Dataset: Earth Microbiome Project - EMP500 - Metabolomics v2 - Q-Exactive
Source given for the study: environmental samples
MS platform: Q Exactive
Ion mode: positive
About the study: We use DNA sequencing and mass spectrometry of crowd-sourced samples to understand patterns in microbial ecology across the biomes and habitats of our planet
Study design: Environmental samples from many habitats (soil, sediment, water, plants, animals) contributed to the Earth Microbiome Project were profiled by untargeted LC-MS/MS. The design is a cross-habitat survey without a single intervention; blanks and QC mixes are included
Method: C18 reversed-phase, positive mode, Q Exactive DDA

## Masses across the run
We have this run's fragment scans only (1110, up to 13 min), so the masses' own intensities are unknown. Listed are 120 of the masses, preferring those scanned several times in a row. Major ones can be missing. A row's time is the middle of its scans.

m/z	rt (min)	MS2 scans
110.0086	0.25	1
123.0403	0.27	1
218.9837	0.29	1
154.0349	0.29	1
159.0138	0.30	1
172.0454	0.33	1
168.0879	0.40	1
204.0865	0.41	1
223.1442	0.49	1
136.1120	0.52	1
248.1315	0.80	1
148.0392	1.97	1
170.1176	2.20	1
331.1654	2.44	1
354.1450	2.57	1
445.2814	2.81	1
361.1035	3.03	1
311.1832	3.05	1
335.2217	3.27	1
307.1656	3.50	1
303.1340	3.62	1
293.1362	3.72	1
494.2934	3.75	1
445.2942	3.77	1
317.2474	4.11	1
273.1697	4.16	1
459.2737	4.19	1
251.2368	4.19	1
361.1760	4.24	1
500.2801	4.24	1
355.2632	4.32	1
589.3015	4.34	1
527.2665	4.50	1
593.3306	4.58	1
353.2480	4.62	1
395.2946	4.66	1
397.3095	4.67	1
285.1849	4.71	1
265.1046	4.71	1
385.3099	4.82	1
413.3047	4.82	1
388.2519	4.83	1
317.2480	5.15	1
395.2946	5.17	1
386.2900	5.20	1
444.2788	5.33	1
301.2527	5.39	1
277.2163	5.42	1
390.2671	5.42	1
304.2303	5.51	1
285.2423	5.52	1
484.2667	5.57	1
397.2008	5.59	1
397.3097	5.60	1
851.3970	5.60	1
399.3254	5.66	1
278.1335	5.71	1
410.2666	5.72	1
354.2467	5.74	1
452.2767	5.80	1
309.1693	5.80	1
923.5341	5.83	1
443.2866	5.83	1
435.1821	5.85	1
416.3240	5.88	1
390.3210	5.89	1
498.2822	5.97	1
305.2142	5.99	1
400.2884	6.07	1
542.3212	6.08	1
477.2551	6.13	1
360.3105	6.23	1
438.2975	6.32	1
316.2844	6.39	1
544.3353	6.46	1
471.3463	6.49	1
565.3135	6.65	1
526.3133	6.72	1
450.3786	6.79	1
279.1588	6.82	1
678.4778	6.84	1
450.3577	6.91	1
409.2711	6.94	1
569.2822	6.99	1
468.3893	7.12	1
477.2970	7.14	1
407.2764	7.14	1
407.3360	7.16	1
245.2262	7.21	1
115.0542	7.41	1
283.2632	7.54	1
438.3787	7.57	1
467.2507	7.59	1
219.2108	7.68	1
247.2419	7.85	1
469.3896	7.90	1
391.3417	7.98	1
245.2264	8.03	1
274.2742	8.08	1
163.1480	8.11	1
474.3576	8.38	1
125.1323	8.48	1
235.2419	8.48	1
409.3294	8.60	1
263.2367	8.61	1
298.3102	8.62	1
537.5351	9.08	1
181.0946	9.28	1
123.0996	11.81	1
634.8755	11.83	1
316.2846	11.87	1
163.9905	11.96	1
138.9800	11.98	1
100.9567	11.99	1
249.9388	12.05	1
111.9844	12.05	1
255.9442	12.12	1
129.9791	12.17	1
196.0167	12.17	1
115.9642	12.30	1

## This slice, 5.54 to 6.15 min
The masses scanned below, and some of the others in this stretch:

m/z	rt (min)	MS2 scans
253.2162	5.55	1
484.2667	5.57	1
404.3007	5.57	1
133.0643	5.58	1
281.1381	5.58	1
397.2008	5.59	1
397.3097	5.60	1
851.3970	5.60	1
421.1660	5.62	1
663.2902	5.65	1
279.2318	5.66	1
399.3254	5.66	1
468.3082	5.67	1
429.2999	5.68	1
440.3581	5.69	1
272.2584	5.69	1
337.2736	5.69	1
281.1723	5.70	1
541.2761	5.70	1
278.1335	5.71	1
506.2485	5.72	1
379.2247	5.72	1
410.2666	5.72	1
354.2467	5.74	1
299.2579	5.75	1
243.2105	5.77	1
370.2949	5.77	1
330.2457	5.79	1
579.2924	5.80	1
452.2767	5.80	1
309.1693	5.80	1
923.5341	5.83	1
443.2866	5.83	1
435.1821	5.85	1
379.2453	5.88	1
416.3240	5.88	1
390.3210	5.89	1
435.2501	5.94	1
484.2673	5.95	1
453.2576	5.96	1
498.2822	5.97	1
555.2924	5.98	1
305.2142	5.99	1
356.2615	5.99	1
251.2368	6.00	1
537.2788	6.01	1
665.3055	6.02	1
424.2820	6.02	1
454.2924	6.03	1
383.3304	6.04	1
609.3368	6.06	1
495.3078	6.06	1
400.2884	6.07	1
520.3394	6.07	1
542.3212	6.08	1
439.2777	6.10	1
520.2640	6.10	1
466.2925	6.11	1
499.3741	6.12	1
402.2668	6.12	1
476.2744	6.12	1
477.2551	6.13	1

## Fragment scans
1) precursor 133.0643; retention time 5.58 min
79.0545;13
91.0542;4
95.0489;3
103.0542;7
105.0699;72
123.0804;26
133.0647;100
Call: The ion is C9H9O+. Likely class: Benzene and substituted derivatives.
Peaks:
  79.0545 = C6H7+ loss of C3H2O
  91.0542 = C7H7+ loss of C2H2O
  95.0489 = C6H7O+ loss of C3H2
  103.0542 = C8H7+ loss of CH2O
  105.0699 = C8H9+ loss of CO
  133.0647 = precursor

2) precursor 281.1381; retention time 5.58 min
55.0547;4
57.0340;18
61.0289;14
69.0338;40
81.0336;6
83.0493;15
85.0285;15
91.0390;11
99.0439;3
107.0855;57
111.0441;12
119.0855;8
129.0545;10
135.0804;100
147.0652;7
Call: The ion is C15H21O5+.
Possible structures for C15H22O6 [M+H-H2O]+ (probability):
  Cc1ccc(C2OC(CO)C(O)C(C(O)CO)O2)cc1C: 0.27
  Cc1ccc(C2OCC(O)C(C(O)C(O)CO)O2)cc1C: 0.09
  Cc1ccc(C2OCC(O)C(C(O)C(O)CO)O2)c(C)c1: 0.07
  other: 0.57
Peaks:
  57.0340 = C3H5O+
  61.0289 = C2H5O2+
  69.0338 = C4H5O+
  81.0336 = C5H5O+
  83.0493 = C5H7O+ loss of C10H14O4
  85.0285 = C4H5O2+ loss of C11H16O3
  91.0390 = C3H7O3+ loss of C12H14O2
  107.0855 = C8H11+ loss of C7H10O5
  111.0441 = C6H7O2+ loss of C9H14O3
  119.0855 = C9H11+ loss of C6H10O5
  129.0545 = C6H9O3+ loss of C9H12O2
  135.0804 = C9H11O+ loss of C6H10O4
  147.0652 = C6H11O4+ loss of C9H10O

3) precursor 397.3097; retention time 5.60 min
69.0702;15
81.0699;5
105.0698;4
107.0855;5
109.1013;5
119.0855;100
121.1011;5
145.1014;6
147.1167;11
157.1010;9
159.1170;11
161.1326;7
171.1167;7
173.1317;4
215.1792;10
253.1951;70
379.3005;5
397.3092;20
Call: The ion is C27H41O2+.
Peaks:
  69.0702 = C5H9+
  81.0699 = C6H9+
  105.0698 = C8H9+
  107.0855 = C8H11+
  109.1013 = C8H13+
  119.0855 = C9H11+
  121.1011 = C9H13+
  145.1014 = C11H13+
  147.1167 = C11H15+
  157.1010 = C12H13+
  159.1170 = C12H15+
  161.1326 = C12H17+
  171.1167 = C13H15+
  215.1792 = C16H23+ loss of C11H18O2
  253.1951 = C19H25+ loss of C8H16O2
  379.3005 = C27H39O+ loss of H2O
  397.3092 = precursor

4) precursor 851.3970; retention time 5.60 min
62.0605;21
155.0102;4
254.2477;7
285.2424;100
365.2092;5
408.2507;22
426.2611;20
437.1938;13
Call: [2M+Na]+ of C24H30O6; probably Eplerenone, COC(=O)C1C=C2CC(=O)CCC2(C)C23OC2CC2(C)C(CCC24CCC(=O)O4)C13 or a near isomer. Another ion of the same compound would help confirm this.
Peaks:
  285.2424 = C17H33O3+
  365.2092 = C22H30NaO3+
  408.2507 = C23H36O6+•
  426.2611 = C23H38O7+•
  437.1938 = C24H30NaO6+

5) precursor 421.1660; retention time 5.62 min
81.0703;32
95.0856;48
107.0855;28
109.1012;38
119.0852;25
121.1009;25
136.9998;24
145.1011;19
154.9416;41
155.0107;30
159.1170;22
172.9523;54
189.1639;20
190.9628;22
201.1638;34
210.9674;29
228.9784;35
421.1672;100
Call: Fragments with one fitting formula: 159.1170 C12H15+, 145.1011 C11H13+, 121.1009 C9H13+, 119.0852 C9H11+, 109.1012 C8H13+, 107.0855 C8H11+, 95.0856 C7H11+, 81.0703 C6H9+.

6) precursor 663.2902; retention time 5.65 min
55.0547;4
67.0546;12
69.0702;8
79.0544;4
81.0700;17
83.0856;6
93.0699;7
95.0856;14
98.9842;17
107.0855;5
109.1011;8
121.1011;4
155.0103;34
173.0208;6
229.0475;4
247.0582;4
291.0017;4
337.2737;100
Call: Fragments with one fitting formula: 109.1011 C8H13+, 107.0855 C8H11+, 95.0856 C7H11+, 93.0699 C7H9+, 83.0856 C6H11+, 81.0700 C6H9+, 69.0702 C5H9+, 67.0546 C5H7+.

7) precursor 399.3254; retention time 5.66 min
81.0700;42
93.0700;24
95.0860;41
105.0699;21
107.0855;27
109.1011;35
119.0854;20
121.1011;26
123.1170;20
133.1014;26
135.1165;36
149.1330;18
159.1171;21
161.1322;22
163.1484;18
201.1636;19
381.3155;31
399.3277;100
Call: Ion C27H43O2+, likely [M+H-2H2O]+ of C27H46O4; structure open. Likely class: Steroids and steroid derivatives.
Possible structures (probability):
  3beta,7beta-Dihydroxy-5beta-cholestan-26-oic acid, CC(CCCC(C)C1CCC2C3C(O)CC4CC(O)CCC4(C)C3CCC12C)C(=O)O as [M+H-2H2O]+: 0.21
  3-hydroxy-5-cholestenoic acid, CC(CCCC(C)C1CCC2C3CC=C4CC(O)CCC4(C)C3CCC12C)C(=O)O as [M+H-H2O]+: 0.20
  other: 0.59
Peaks:
  81.0700 = C6H9+
  93.0700 = C7H9+
  95.0860 = C7H11+
  105.0699 = C8H9+
  107.0855 = C8H11+
  109.1011 = C8H13+
  119.0854 = C9H11+
  121.1011 = C9H13+
  123.1170 = C9H15+
  133.1014 = C10H13+
  135.1165 = C10H15+
  149.1330 = C11H17+
  159.1171 = C12H15+
  161.1322 = C12H17+
  163.1484 = C12H19+
  201.1636 = C15H21+ loss of C12H22O2
  381.3155 = C27H41O+ loss of H2O
  399.3277 = precursor

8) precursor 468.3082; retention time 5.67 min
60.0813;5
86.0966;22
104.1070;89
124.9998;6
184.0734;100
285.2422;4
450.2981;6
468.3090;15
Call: lysophosphatidylcholine; LPC 14:0; C22H46NO7P; [M+H]+. Branching and the place of the chain on the backbone are not determined.
Peaks:
  60.0813 = C3H10N+
  86.0966 = C5H12N+
  104.1070 = C5H14NO+
  124.9998 = C2H6O4P+
  184.0734 = C5H15NO4P+
  450.2981 = C22H45NO6P+ loss of H2O
  468.3090 = precursor

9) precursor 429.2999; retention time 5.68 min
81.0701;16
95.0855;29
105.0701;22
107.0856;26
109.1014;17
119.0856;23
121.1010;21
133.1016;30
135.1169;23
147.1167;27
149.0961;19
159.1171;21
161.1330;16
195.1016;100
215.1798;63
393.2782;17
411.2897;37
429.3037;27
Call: The ion is C27H41O4+.
Peaks:
  81.0701 = C6H9+
  95.0855 = C7H11+
  105.0701 = C8H9+
  107.0856 = C8H11+
  109.1014 = C8H13+
  119.0856 = C9H11+
  121.1010 = C9H13+
  133.1016 = C10H13+
  135.1169 = C10H15+
  147.1167 = C11H15+
  149.0961 = C10H13O+
  159.1171 = C12H15+
  161.1330 = C12H17+
  195.1016 = C11H15O3+
  215.1798 = C16H23+
  393.2782 = C27H37O2+ loss of 2 H2O
  411.2897 = C27H39O3+ loss of H2O
  429.3037 = precursor

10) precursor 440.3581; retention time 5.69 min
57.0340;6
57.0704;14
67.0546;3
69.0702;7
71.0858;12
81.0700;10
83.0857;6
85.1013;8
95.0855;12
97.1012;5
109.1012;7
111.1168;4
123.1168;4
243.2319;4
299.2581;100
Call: Fragments with one fitting formula: 109.1012 C8H13+, 95.0855 C7H11+, 85.1013 C6H13+, 83.0857 C6H11+, 81.0700 C6H9+, 71.0858 C5H11+, 69.0702 C5H9+, 57.0704 C4H9+, 57.0340 C3H5O+.

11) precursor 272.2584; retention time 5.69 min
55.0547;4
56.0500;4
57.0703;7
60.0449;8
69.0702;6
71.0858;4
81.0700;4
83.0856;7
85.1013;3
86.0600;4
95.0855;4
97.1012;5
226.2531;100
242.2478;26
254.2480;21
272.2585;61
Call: Tentatively 3-dehydrohexadecasphinganine, CCCCCCCCCCCCCC(=O)C(N)CO or a related isomer (C16H33NO2, [M+H]+).
Peaks:
  55.0547 = C4H7+
  56.0500 = C3H6N+
  57.0703 = C4H9+
  60.0449 = C2H6NO+
  69.0702 = C5H9+
  83.0856 = C6H11+ loss of C10H23NO2
  95.0855 = C7H11+
  97.1012 = C7H13+ loss of C9H21NO2
  226.2531 = C15H32N+ loss of CH2O2
  242.2478 = C15H32NO+ loss of CH2O
  254.2480 = C16H32NO+ loss of H2O
  272.2585 = precursor

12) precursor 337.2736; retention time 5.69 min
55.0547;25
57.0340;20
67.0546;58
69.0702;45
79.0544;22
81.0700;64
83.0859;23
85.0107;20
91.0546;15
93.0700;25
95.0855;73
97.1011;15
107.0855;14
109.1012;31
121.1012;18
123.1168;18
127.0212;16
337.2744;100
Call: Tentatively the lipid MG 18:2 (C21H38O4, [M+H-H2O]+).
Peaks:
  55.0547 = C4H7+
  57.0340 = C3H5O+
  67.0546 = C5H7+
  69.0702 = C5H9+
  79.0544 = C6H7+
  81.0700 = C6H9+
  83.0859 = C6H11+
  91.0546 = C7H7+
  93.0700 = C7H9+
  95.0855 = C7H11+
  97.1011 = C7H13+
  107.0855 = C8H11+
  109.1012 = C8H13+
  121.1012 = C9H13+
  123.1168 = C9H15+
  337.2744 = precursor

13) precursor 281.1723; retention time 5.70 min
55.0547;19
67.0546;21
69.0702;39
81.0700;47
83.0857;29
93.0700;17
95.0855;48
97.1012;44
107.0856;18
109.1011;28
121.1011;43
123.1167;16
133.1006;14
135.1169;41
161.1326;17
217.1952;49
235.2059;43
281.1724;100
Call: Ion formula probably C14H26NaO4+.
Peaks:
  55.0547 = C4H7+
  67.0546 = C5H7+
  69.0702 = C5H9+
  81.0700 = C6H9+
  83.0857 = C6H11+ loss of C8H15NaO4
  93.0700 = C7H9+
  95.0855 = C7H11+ loss of C7H15NaO4
  97.1012 = C7H13+ loss of C7H13NaO4
  107.0856 = C8H11+
  109.1011 = C8H13+ loss of C6H13NaO4
  121.1011 = C9H13+
  123.1167 = C9H15+ loss of C5H11NaO4
  133.1006 = C10H13+
  135.1169 = C10H15+
  161.1326 = C12H17+
  281.1724 = precursor

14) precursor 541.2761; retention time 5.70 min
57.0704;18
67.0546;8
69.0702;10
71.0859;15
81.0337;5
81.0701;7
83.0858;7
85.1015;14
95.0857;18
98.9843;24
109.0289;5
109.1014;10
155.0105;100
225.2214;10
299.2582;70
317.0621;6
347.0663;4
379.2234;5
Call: Tentatively the lipid LPI 15:0 (C24H47O12P, [M+H-H2O]+).
Peaks:
  57.0704 = C4H9+
  67.0546 = C5H7+
  69.0702 = C5H9+
  71.0859 = C5H11+
  81.0337 = C5H5O+
  81.0701 = C6H9+
  83.0858 = C6H11+
  85.1015 = C6H13+
  95.0857 = C7H11+
  98.9843 = H4O4P+
  109.0289 = C6H5O2+
  109.1014 = C8H13+
  155.0105 = C3H8O5P+
  225.2214 = C15H29O+
  299.2582 = C18H35O3+
  379.2234 = C18H36O6P+ loss of C6H10O5

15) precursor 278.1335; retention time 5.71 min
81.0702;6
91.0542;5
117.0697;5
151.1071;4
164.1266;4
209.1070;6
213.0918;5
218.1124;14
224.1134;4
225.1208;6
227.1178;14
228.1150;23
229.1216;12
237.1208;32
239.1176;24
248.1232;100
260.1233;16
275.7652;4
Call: Losses from the precursor: H2O to 260.1233, CH2O to 248.1232, C2H4O2 to 218.1124. Fragments with one fitting formula: 91.0542 C7H7+, 81.0702 C6H9+.

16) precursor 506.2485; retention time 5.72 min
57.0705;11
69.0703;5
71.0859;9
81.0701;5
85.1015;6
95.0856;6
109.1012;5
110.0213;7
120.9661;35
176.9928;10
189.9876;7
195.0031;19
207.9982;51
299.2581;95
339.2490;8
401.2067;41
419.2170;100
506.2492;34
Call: Tentatively the lipid LPS 15:0 (C21H42NO9P, [M+Na]+).
Peaks:
  57.0705 = C4H9+
  69.0703 = C5H9+
  71.0859 = C5H11+
  81.0701 = C6H9+
  85.1015 = C6H13+
  95.0856 = C7H11+
  109.1012 = C8H13+
  110.0213 = C3H5NNaO2+
  176.9928 = C3H7NaO5P+
  189.9876 = C3H6NNaO5P+
  195.0031 = C3H9NaO6P+
  207.9982 = C3H8NNaO6P+
  299.2581 = C18H35O3+
  401.2067 = C18H35NaO6P+ loss of C3H7NO3
  419.2170 = C18H37NaO7P+ loss of C3H5NO2
  506.2492 = precursor

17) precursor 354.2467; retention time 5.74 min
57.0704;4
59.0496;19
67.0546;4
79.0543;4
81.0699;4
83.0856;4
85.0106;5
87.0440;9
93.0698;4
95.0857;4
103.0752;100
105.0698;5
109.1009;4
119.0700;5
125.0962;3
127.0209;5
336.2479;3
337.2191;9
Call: Candidate ion formulas, none certain: C20H36NO2S+ 0.56. Under C20H36NO2S+: assigned ions: 337.2191 C20H33O2S+, 127.0209 C6H7OS+, 109.1009 C8H13+, 105.0698 C8H9+, 103.0752 C5H11O2+, 95.0857 C7H11+, 93.0698 C7H9+, 87.0440 C4H7O2+, 85.0106 C4H5S+, 79.0543 C6H7+, 59.0496 C3H7O+.

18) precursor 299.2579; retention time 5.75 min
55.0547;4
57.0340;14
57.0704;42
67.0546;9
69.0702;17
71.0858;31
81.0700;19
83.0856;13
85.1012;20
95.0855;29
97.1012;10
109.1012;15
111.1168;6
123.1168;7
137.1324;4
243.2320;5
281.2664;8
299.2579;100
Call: The ion is C18H35O3+. Likely class: Glycerolipids.
Peaks:
  55.0547 = C4H7+
  57.0340 = C3H5O+
  57.0704 = C4H9+
  67.0546 = C5H7+
  69.0702 = C5H9+
  71.0858 = C5H11+
  81.0700 = C6H9+
  83.0856 = C6H11+
  85.1012 = C6H13+
  95.0855 = C7H11+
  97.1012 = C7H13+
  109.1012 = C8H13+ loss of C10H22O3
  111.1168 = C8H15+ loss of C10H20O3
  123.1168 = C9H15+ loss of C9H20O3
  137.1324 = C10H17+ loss of C8H18O3
  243.2320 = C15H31O2+ loss of C3H4O
  299.2579 = precursor

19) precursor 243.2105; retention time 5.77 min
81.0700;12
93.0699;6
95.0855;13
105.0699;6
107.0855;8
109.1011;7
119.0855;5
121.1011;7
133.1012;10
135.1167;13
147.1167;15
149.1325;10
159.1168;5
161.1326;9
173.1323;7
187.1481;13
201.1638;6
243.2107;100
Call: The ion is C18H27+.
Peaks:
  81.0700 = C6H9+ loss of C12H18
  93.0699 = C7H9+ loss of C11H18
  95.0855 = C7H11+ loss of C11H16
  105.0699 = C8H9+ loss of C10H18
  107.0855 = C8H11+ loss of C10H16
  109.1011 = C8H13+ loss of C10H14
  119.0855 = C9H11+ loss of C9H16
  121.1011 = C9H13+ loss of C9H14
  133.1012 = C10H13+ loss of C8H14
  135.1167 = C10H15+ loss of C8H12
  147.1167 = C11H15+ loss of C7H12
  149.1325 = C11H17+ loss of C7H10
  159.1168 = C12H15+ loss of C6H12
  161.1326 = C12H17+ loss of C6H10
  173.1323 = C13H17+ loss of C5H10
  187.1481 = C14H19+ loss of C4H8
  201.1638 = C15H21+ loss of C3H6
  243.2107 = precursor

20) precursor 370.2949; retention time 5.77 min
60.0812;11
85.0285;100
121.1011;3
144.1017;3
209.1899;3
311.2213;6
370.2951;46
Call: Ion C21H40NO4+, likely [M]+ of C21H40NO4; structure open. Likely class: Fatty Acyls.
Peaks:
  60.0812 = C3H10N+
  85.0285 = C4H5O2+
  311.2213 = C18H31O4+ loss of C3H9N
  370.2951 = precursor

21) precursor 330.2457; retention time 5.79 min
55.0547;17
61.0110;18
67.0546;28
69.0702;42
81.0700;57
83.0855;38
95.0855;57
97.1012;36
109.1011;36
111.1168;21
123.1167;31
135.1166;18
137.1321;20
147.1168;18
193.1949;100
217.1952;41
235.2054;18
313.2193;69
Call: Losses from the precursor: NH3 to 313.2193. Candidate ion formulas, none certain: C18H36NO2S+ 0.58. Under C18H36NO2S+: fragments: 313.2193 C18H33O2S+, 235.2054 C16H27O+, 217.1952 C16H25+, 193.1949 C14H25+, 147.1168 C11H15+, 137.1321 C10H17+, 135.1166 C10H15+, 123.1167 C9H15+, 111.1168 C8H15+, 109.1011 C8H13+, 97.1012 C7H13+, 95.0855 C7H11+, 83.0855 C6H11+, 81.0700 C6H9+, 69.0702 C5H9+, 67.0546 C5H7+, 61.0110 C2H5S+, 55.0547 C4H7+.

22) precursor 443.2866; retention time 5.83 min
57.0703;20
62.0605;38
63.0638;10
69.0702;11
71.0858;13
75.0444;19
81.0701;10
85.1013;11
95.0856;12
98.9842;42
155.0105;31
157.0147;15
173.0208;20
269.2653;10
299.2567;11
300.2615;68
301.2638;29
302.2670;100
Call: Losses from the precursor: C2H8NO4P to 302.2670. Fragments with one fitting formula: 95.0856 C7H11+, 85.1013 C6H13+, 81.0701 C6H9+, 75.0444 C3H7O2+, 71.0858 C5H11+, 69.0702 C5H9+, 62.0605 C2H8NO+, 57.0703 C4H9+.

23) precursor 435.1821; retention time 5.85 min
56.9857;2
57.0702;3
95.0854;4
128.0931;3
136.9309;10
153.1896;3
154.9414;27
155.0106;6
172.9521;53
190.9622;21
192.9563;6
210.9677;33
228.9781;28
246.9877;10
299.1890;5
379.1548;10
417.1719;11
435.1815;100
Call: Losses from the precursor: H2O to 417.1719. Fragments with one fitting formula: 95.0854 C7H11+, 57.0702 C4H9+.

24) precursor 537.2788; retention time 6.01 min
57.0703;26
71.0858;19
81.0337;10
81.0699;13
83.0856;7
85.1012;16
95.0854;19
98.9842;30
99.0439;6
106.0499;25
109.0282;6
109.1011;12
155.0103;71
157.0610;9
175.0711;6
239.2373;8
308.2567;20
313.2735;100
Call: Ion formula probably C23H47NaO10P+. Another ion of the same compound would help confirm this.
Peaks:
  57.0703 = C4H9+
  71.0858 = C5H11+
  81.0337 = C5H5O+
  81.0699 = C6H9+
  83.0856 = C6H11+
  85.1012 = C6H13+
  95.0854 = C7H11+
  99.0439 = C5H7O2+
  109.0282 = C6H5O2+
  109.1011 = C8H13+
  239.2373 = C16H31O+
  313.2735 = C19H37O3+

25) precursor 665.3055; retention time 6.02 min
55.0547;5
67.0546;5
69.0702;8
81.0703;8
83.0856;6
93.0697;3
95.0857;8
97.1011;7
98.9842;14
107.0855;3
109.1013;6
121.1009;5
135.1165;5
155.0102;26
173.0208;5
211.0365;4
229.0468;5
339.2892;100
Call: Fragments with one fitting formula: 135.1165 C10H15+, 121.1009 C9H13+, 109.1013 C8H13+, 97.1011 C7H13+, 95.0857 C7H11+, 83.0856 C6H11+, 81.0703 C6H9+, 69.0702 C5H9+, 67.0546 C5H7+.

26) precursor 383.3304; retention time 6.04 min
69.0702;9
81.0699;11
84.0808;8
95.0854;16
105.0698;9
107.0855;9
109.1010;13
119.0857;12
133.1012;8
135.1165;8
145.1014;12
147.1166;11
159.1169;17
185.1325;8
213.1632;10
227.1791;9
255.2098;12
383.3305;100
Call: Fragments with one fitting formula: 159.1169 C12H15+, 147.1166 C11H15+, 145.1014 C11H13+, 135.1165 C10H15+, 133.1012 C10H13+, 119.0857 C9H11+, 109.1010 C8H13+, 107.0855 C8H11+, 105.0698 C8H9+, 95.0854 C7H11+, 84.0808 C5H10N+, 81.0699 C6H9+, 69.0702 C5H9+. Often a marker: 84.0808 (lysine or pipecolate immonium); isomers are possible.

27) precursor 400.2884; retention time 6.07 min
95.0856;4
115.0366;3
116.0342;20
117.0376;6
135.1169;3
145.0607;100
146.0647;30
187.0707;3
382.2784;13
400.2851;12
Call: Ion formula probably C21H39N2O5+. The selected precursor is its M+1 isotope peak.

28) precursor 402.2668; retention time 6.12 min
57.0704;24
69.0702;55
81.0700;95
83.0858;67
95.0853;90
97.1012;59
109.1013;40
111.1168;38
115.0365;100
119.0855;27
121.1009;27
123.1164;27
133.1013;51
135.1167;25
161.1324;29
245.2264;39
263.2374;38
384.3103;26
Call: Ion formula probably C21H40NO4S+.
Peaks:
  57.0704 = C4H9+
  69.0702 = C5H9+
  81.0700 = C6H9+
  83.0858 = C6H11+
  95.0853 = C7H11+
  97.1012 = C7H13+
  109.1013 = C8H13+
  111.1168 = C8H15+
  119.0855 = C9H11+
  121.1009 = C9H13+
  123.1164 = C9H15+
  133.1013 = C10H13+
  135.1167 = C10H15+
  161.1324 = C12H17+
  245.2264 = C18H29+
  263.2374 = C18H31O+ loss of C3H9NO3S

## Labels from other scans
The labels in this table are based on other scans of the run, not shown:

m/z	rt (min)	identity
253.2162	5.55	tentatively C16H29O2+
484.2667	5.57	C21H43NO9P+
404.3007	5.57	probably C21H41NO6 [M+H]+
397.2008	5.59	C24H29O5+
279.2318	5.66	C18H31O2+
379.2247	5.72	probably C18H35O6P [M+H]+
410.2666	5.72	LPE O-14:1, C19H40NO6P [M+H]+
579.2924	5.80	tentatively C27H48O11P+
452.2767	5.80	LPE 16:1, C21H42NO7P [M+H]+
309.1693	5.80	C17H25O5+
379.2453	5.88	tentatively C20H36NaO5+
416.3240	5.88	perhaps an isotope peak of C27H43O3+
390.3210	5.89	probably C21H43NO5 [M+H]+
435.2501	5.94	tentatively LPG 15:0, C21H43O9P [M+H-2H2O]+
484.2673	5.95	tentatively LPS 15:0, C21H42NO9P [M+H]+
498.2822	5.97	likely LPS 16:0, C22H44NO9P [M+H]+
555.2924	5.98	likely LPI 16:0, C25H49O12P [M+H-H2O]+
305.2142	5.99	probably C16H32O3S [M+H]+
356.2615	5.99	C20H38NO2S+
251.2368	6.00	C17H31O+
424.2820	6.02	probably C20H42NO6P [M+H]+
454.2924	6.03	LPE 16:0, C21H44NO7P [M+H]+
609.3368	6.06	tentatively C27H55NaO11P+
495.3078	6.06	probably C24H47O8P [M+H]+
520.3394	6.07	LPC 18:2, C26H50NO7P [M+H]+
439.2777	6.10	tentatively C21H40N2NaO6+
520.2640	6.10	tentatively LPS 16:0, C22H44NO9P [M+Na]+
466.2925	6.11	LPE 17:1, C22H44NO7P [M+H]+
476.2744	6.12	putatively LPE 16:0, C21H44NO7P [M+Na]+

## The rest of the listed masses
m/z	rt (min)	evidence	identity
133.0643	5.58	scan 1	C9H9O+
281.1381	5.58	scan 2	C15H21O5+
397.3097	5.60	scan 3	C27H41O2+
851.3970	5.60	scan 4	likely Eplerenone or an isomer, C24H30O6 [2M+Na]+
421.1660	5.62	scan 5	not assigned
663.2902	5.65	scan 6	not assigned
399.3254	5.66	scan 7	probably C27H46O4 [M+H-2H2O]+
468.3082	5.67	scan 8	LPC 14:0, C22H46NO7P [M+H]+
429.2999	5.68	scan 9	C27H41O4+
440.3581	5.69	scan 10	not assigned
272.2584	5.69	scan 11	tentatively 3-dehydrohexadecasphinganine or an isomer, C16H33NO2 [M+H]+
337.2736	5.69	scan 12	tentatively MG 18:2, C21H38O4 [M+H-H2O]+
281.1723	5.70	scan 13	tentatively C14H26NaO4+
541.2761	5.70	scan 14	tentatively LPI 15:0, C24H47O12P [M+H-H2O]+
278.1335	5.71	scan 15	not assigned
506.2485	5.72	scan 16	tentatively LPS 15:0, C21H42NO9P [M+Na]+
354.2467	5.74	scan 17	not assigned
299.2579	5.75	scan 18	C18H35O3+
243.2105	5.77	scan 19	C18H27+
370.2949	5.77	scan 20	probably C21H40NO4 [M]+
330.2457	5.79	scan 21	not assigned
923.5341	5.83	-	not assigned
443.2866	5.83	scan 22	not assigned
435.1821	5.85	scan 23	not assigned
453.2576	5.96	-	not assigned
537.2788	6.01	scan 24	tentatively C23H47NaO10P+
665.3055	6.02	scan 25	not assigned
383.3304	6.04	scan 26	not assigned
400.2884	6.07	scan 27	perhaps an isotope peak of C21H39N2O5+
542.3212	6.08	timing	probably [M+Na]+ of the molecule that gives 520.3394 (LPC 18:2)
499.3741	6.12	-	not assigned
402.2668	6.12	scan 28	tentatively C21H40NO4S+
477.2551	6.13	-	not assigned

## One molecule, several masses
- At 6.07 min, 2 masses probably come from one molecule, LPC 18:2 (C26H50NO7P): 520.3394 [M+H]+ and 542.3212 [M+Na]+.